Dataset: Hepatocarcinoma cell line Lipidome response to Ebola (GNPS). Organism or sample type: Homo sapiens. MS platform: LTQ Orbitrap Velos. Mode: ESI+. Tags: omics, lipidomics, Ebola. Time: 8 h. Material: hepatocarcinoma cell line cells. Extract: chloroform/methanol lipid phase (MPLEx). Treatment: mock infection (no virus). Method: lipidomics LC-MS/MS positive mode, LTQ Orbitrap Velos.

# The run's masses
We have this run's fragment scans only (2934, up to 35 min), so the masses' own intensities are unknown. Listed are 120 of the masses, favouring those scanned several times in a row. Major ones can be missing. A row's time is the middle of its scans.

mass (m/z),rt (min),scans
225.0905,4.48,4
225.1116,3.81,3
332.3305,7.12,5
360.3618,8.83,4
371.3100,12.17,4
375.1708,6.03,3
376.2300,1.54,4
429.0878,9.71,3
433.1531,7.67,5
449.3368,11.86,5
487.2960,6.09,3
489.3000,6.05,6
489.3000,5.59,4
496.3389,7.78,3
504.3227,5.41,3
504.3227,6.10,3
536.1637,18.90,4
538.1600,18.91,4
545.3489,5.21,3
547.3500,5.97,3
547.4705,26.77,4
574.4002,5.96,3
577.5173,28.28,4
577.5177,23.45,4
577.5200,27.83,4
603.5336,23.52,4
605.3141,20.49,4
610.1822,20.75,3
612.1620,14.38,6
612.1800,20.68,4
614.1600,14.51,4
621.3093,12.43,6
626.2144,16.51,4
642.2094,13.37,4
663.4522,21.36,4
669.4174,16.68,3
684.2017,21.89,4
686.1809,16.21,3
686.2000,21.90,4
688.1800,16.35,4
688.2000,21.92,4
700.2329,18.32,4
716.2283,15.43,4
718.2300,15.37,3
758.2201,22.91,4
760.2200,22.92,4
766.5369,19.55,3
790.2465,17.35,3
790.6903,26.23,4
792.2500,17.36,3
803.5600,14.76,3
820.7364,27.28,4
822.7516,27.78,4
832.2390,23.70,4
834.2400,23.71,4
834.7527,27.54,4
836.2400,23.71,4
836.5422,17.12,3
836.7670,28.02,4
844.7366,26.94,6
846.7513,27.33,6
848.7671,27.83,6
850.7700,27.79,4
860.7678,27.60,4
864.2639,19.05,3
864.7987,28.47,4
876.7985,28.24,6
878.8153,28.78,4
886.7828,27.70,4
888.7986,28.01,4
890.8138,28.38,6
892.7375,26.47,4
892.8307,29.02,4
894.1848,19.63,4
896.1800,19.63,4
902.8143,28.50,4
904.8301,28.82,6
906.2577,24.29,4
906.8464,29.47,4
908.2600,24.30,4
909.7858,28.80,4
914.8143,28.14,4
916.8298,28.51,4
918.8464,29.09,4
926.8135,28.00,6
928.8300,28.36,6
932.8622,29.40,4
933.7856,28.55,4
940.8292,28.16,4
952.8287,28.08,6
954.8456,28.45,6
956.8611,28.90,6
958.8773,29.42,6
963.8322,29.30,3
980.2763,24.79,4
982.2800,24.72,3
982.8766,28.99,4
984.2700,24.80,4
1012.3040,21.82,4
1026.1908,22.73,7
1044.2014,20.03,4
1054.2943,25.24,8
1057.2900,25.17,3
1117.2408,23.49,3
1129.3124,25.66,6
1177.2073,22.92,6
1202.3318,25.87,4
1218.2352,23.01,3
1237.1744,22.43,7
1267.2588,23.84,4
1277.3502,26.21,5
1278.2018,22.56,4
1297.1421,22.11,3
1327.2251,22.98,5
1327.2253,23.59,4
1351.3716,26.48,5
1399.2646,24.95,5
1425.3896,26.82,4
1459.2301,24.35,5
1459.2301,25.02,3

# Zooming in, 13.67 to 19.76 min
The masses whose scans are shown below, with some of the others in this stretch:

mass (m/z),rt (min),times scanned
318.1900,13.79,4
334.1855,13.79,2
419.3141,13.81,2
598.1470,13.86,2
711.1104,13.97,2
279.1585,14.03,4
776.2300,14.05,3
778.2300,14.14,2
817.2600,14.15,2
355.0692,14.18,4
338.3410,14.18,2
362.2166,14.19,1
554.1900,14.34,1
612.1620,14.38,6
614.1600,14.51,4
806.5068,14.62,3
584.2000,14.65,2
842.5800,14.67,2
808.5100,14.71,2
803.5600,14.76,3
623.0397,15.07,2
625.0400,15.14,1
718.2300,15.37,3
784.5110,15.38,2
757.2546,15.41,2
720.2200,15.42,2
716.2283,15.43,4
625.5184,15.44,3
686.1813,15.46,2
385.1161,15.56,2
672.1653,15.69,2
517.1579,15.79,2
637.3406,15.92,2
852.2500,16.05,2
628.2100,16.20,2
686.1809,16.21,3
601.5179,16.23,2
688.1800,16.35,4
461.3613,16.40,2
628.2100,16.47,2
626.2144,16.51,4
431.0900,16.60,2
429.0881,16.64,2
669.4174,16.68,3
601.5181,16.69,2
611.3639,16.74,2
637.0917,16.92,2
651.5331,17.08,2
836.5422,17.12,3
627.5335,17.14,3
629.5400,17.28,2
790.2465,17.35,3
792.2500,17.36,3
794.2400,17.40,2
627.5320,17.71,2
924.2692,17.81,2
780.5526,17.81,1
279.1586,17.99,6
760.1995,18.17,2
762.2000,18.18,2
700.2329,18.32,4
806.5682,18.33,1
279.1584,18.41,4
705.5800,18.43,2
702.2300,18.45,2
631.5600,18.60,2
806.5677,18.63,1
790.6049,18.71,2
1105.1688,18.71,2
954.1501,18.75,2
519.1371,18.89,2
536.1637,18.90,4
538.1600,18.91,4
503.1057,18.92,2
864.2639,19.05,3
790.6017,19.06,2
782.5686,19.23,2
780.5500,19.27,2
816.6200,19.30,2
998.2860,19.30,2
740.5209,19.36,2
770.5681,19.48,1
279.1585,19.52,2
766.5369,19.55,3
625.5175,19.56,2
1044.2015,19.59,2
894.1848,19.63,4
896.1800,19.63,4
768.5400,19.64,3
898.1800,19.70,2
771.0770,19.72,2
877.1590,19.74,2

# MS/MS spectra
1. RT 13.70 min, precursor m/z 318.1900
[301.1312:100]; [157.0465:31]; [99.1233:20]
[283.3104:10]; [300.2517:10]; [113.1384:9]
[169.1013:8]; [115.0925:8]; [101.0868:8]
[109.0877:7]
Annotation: The ion is C15H28NO6+. A better scan would help confirm this. Much of the strong signal is not assigned to this ion.

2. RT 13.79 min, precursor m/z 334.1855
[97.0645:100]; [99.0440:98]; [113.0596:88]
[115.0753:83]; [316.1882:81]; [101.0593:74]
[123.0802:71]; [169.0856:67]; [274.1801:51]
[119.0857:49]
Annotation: Tentative composition C15H28NO7+. This spectrum alone may not be enough to confirm it. Estimated probability 0.79.
Peaks:
  97.0645 C6H9O+
  99.0440 C5H7O2+
  101.0593 C5H9O2+
  113.0596 C6H9O2+
  115.0753 C6H11O2+
  119.0857 C9H11+
  123.0802 C8H11O+
  169.0856 C9H13O3+

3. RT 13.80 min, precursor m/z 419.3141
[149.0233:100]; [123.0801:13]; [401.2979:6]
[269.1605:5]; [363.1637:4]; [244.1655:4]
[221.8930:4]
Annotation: [M+H]+ of C26H42O4; a weak lead is Diisononyl phthalate, CC(C)CCCCCCOC(=O)c1ccccc1C(=O)OCCCCCCC(C)C or something close to it. A better scan would help confirm this. Estimated probability 0.58.
Peaks:
  123.0801 C8H11O+
  149.0233 C8H5O3+

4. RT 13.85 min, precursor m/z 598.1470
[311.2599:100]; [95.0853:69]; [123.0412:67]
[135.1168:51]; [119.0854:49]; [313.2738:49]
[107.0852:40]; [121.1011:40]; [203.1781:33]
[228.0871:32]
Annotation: Fragments with one fitting formula: 135.1168 C10H15+, 121.1011 C9H13+, 119.0854 C9H11+, 107.0852 C8H11+, 95.0853 C7H11+. No confident formula. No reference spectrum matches.

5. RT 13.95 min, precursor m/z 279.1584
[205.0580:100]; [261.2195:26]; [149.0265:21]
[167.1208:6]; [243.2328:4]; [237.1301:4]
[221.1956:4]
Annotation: The ion is C16H23O4+. A better scan would help confirm this. Much of the strong signal is not assigned to this ion.

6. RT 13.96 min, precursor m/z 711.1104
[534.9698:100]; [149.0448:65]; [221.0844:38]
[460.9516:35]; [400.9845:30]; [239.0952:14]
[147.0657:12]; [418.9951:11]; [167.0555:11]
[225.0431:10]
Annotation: Likely siloxane background ion. Estimated probability 0.95.

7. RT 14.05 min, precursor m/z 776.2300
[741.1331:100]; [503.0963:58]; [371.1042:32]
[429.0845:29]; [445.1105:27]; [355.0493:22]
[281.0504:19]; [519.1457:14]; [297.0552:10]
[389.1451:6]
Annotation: Likely siloxane background ion. A better scan would help confirm this. Estimated probability 0.93.

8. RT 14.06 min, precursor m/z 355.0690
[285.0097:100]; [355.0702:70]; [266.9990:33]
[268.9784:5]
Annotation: Likely siloxane background ion. Estimated probability 0.95.

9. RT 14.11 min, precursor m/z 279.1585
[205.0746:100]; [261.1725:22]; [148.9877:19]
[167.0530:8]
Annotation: The ion is C16H23O4+. A better scan would help confirm this. Much of the strong signal is not assigned to this ion.

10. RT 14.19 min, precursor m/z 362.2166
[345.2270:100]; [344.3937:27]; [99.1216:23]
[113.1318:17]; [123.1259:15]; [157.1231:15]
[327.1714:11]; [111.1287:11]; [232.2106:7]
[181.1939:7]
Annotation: Tentative composition C17H32NO7+. A better scan would help confirm this. Much of the strong signal is not assigned to this ion.

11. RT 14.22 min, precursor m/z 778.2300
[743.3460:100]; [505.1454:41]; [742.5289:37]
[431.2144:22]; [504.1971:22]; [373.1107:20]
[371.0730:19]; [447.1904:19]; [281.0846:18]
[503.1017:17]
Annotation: Likely siloxane background ion. A better scan would help confirm this. Estimated probability 0.93.

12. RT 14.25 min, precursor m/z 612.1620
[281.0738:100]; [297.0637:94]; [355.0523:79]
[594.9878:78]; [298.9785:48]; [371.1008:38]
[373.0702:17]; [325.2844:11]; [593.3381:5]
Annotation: Likely siloxane background ion. A better scan would help confirm this. Estimated probability 0.93.

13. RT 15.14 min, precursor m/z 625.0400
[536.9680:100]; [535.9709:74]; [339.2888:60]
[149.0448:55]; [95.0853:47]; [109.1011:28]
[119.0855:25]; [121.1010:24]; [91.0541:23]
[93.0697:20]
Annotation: Fragments with one fitting formula: 121.1010 C9H13+, 119.0855 C9H11+, 109.1011 C8H13+, 95.0853 C7H11+, 93.0697 C7H9+, 91.0541 C7H7+. No confident formula. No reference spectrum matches.

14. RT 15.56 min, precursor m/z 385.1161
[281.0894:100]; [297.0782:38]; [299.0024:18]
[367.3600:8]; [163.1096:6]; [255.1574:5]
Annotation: Likely siloxane background ion. A better scan would help confirm this. Estimated probability 0.93.

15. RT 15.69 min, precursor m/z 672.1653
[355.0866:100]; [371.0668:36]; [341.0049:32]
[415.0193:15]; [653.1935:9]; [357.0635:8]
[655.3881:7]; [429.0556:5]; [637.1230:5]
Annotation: Likely siloxane background ion. A better scan would help confirm this. Estimated probability 0.93.

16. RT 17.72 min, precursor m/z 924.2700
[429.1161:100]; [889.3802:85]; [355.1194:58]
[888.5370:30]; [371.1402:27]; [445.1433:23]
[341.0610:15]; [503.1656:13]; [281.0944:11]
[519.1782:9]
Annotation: Likely siloxane background ion. A better scan would help confirm this. Estimated probability 0.93.

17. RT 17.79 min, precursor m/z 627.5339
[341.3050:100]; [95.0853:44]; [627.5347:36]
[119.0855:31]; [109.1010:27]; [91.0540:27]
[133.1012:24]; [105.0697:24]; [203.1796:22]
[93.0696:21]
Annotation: Tentative composition C41H71O4+.
Peaks:
  91.0540 C7H7+
  93.0696 C7H9+
  95.0853 C7H11+
  105.0697 C8H9+
  109.1010 C8H13+
  119.0855 C9H11+
  133.1012 C10H13+
  203.1796 C15H23+
  341.3050 C21H41O3+
  627.5347 precursor

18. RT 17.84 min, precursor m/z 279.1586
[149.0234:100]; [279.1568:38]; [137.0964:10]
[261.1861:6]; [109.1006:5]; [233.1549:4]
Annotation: [M+H]+ of C16H22O4; a weak lead is Dibutyl phthalate, CCCCOC(=O)c1ccccc1C(=O)OCCCC or something close to it. Estimated probability 0.50. Likely class: Benzene and substituted derivatives.
Peaks:
  109.1006 C8H13+
  137.0964 C9H13O+
  149.0234 C8H5O3+
  279.1568 precursor

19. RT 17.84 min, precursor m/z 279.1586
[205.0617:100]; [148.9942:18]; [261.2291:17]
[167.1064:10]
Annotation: Tentative composition C16H23O4+. Much of the strong signal is not assigned to this ion.

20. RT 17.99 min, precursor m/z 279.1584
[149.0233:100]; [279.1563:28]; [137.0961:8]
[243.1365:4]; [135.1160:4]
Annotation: Ion C16H23O4+, likely [M+H]+ of C16H22O4; structure open. Estimated probability 0.95.
Peaks:
  135.1160 C10H15+
  137.0961 C9H13O+
  149.0233 C8H5O3+
  279.1563 precursor

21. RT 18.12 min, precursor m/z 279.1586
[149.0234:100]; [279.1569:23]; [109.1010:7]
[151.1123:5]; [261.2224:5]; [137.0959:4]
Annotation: [M+H]+ of C16H22O4; a weak lead is Dibutyl phthalate, CCCCOC(=O)c1ccccc1C(=O)OCCCC or something close to it. Estimated probability 0.50.
Peaks:
  109.1010 C8H13+
  137.0959 C9H13O+
  149.0234 C8H5O3+
  151.1123 C10H15O+
  279.1569 precursor

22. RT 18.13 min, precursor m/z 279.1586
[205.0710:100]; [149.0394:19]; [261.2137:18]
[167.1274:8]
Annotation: The ion is C16H23O4+. A better scan would help confirm this. Much of the strong signal is not assigned to this ion.

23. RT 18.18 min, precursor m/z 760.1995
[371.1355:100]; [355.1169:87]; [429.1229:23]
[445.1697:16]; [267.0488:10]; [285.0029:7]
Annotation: Likely siloxane background ion. A better scan would help confirm this. Estimated probability 0.93.

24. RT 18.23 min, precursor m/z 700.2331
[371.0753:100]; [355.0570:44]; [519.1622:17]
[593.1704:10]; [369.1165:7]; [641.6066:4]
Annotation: Likely siloxane background ion. A better scan would help confirm this. Estimated probability 0.93.

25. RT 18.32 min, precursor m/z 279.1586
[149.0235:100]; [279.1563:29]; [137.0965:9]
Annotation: [M+H]+ of C16H22O4; a weak lead is Dibutyl phthalate, CCCCOC(=O)c1ccccc1C(=O)OCCCC or something close to it. Estimated probability 0.51.
Peaks:
  137.0965 C9H13O+
  149.0235 C8H5O3+
  279.1563 precursor

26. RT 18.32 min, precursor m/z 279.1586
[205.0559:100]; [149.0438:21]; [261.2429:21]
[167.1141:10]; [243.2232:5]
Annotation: The ion is C16H23O4+. A better scan would help confirm this. Much of the strong signal is not assigned to this ion.

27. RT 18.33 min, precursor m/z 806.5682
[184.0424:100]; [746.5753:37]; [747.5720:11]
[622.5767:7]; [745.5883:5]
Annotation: Tentative composition C46H81NO8P+. A better scan would help confirm this.

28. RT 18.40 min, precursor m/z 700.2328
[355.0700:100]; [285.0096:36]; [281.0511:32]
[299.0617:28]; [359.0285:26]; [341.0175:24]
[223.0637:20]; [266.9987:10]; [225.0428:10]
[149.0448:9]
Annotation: No confident formula. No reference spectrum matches. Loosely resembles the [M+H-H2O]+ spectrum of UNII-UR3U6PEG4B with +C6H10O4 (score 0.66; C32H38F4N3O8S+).

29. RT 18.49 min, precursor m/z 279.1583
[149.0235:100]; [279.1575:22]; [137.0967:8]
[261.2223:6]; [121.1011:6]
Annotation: Ion C16H23O4+, likely [M+H]+ of C16H22O4; structure open. Estimated probability 0.82. Likely class: Benzene and substituted derivatives. A better scan would help confirm this.
Peaks:
  121.1011 C9H13+
  137.0967 C9H13O+
  149.0235 C8H5O3+
  279.1575 precursor
Possible structures for C16H22O4 [M+H]+ (probability):
  Dibutyl phthalate, CCCCOC(=O)c1ccccc1C(=O)OCCCC: 0.12
  Diisobutyl phthalate, CC(C)COC(=O)c1ccccc1C(=O)OCC(C)C: 0.06
  Octyl hydrogen phthalate, CCCCCCCCOC(=O)c1ccccc1C(=O)O: 0.04
  other: 0.78

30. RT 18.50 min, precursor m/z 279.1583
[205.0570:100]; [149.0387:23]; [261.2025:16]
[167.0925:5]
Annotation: The ion is C16H23O4+. A better scan would help confirm this. Much of the strong signal is not assigned to this ion.

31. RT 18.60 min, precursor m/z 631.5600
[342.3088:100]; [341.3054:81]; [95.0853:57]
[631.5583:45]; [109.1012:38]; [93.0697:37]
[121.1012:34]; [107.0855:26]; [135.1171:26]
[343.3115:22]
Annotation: Fragments with one fitting formula: 135.1171 C10H15+, 121.1012 C9H13+, 109.1012 C8H13+, 107.0855 C8H11+, 95.0853 C7H11+, 93.0697 C7H9+. No confident formula. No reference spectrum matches.

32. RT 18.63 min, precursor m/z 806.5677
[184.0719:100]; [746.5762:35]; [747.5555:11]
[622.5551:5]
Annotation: Fragments are those of a phosphatidylcholine. Mass fits PC 38:6, C46H80NO8P, as [M+H]+.
Peaks:
  747.5555 C44H78NO6P+•

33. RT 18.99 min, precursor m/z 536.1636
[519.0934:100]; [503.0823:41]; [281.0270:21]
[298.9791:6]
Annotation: Likely siloxane background ion. A better scan would help confirm this. Estimated probability 0.93.

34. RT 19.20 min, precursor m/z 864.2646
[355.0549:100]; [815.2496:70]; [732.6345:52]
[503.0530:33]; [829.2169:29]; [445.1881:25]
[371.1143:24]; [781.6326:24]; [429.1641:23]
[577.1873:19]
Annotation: Likely siloxane background ion. A better scan would help confirm this. Estimated probability 0.93.

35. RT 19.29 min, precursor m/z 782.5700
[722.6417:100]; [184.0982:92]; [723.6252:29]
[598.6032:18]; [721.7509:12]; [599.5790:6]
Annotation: Tentative composition C44H81NO8P+. A better scan would help confirm this. Much of the strong signal is not assigned to this ion.

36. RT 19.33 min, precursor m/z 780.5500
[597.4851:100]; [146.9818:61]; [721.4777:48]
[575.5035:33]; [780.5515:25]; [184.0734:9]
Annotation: Ion C42H80NNaO8P+, likely [M+Na]+ of C42H80NO8P; structure open. Estimated probability 0.83.
Peaks:
  146.9818 C2H5NaO4P+
  575.5035 C37H67O4+
  721.4777 C39H71NaO8P+ loss of C3H9N
  780.5515 precursor

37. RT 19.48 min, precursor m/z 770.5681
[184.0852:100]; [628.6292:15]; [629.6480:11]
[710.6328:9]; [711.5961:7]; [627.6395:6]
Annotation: Tentative composition C43H81NO8P+. A better scan would help confirm this. Estimated probability 0.70.

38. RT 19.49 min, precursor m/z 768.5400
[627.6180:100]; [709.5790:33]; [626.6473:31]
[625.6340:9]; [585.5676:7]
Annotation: Tentative composition C43H77NO8P+. The selected precursor is its M+2 isotope peak.

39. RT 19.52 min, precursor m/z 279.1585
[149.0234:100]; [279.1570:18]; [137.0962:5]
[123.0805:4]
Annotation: Ion C16H23O4+, likely [M+H]+ of C16H22O4; structure open. Estimated probability 0.96.
Peaks:
  123.0805 C8H11O+
  137.0962 C9H13O+
  149.0234 C8H5O3+
  279.1570 precursor

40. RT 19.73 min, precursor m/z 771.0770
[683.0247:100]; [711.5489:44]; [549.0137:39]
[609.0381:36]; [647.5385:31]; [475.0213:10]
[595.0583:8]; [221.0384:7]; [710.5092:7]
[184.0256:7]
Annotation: Likely siloxane background ion. A better scan would help confirm this. Estimated probability 0.93.

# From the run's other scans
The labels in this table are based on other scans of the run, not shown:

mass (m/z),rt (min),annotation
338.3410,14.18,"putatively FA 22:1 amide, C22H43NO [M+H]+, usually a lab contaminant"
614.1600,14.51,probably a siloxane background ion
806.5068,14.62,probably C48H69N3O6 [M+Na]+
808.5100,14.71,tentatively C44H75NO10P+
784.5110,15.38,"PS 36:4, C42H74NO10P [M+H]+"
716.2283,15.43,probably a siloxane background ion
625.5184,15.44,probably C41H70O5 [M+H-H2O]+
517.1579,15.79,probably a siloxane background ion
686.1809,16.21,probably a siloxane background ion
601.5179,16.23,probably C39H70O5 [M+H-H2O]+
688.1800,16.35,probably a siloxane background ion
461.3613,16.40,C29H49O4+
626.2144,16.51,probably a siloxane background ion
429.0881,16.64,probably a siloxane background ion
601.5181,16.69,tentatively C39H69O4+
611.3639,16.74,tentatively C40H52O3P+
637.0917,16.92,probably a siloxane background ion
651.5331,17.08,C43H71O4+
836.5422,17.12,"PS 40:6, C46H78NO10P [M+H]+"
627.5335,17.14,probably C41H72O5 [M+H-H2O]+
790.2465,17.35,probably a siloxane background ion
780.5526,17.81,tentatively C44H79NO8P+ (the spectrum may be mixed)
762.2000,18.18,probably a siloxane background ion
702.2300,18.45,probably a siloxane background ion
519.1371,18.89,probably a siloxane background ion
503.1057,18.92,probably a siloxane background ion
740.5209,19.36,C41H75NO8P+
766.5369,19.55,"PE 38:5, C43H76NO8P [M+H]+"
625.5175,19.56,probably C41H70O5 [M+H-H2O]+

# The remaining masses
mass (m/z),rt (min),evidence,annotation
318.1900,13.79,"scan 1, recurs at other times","probably C15H28NO6+ (the spectrum may be mixed) (perhaps background, or a peak's tail)"
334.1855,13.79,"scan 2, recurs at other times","tentatively C15H28NO7+ (perhaps background, or a peak's tail)"
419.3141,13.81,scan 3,"tentatively Diisononyl phthalate or an isomer, C26H42O4 [M+H]+, usually a lab contaminant"
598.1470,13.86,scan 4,unassigned
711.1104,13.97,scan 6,probably a siloxane background ion
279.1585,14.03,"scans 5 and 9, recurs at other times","probably C16H23O4+ (the spectrum may be mixed) (perhaps background, or a peak's tail)"
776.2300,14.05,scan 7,probably a siloxane background ion
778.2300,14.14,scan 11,probably a siloxane background ion
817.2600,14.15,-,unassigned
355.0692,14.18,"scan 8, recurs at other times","probably a siloxane background ion (perhaps background, or a peak's tail)"
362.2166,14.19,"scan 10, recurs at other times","tentatively C17H32NO7+ (the spectrum may be mixed) (perhaps background, or a peak's tail)"
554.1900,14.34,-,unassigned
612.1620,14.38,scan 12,probably a siloxane background ion
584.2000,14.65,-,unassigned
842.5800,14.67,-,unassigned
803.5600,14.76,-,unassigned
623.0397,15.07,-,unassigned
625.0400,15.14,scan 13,unassigned
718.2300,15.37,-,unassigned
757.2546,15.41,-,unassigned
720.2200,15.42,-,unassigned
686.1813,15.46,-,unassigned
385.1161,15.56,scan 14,probably a siloxane background ion
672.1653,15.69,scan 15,probably a siloxane background ion
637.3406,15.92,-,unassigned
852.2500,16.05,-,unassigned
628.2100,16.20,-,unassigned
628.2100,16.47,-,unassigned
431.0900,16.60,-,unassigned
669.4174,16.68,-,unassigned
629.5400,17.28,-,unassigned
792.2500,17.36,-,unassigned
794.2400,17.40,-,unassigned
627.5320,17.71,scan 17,tentatively C41H71O4+
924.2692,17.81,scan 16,probably a siloxane background ion
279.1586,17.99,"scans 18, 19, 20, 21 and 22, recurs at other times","tentatively Dibutyl phthalate or an isomer, C16H22O4 [M+H]+, usually a lab contaminant (perhaps background, or a peak's tail)"
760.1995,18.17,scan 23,probably a siloxane background ion
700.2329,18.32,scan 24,probably a siloxane background ion
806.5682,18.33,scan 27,tentatively C46H81NO8P+
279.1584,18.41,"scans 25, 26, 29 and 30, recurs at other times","tentatively Dibutyl phthalate or an isomer, C16H22O4 [M+H]+, usually a lab contaminant (perhaps background, or a peak's tail)"
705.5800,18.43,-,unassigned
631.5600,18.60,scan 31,unassigned
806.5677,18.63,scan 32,"PC 38:6, C46H80NO8P [M+H]+"
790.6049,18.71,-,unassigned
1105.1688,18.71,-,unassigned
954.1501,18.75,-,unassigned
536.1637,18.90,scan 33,probably a siloxane background ion
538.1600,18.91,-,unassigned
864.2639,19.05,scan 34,probably a siloxane background ion
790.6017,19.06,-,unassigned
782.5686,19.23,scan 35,tentatively C44H81NO8P+ (the spectrum may be mixed)
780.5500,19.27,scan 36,probably C42H80NO8P [M+Na]+
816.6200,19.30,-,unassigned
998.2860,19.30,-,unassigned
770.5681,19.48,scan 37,tentatively C43H81NO8P+
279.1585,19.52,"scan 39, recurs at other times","probably C16H22O4 [M+H]+ (perhaps background, or a peak's tail)"
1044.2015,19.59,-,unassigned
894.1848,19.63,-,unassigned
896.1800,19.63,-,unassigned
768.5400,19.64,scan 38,perhaps an isotope peak of C43H77NO8P+
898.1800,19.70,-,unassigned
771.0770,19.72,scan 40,probably a siloxane background ion
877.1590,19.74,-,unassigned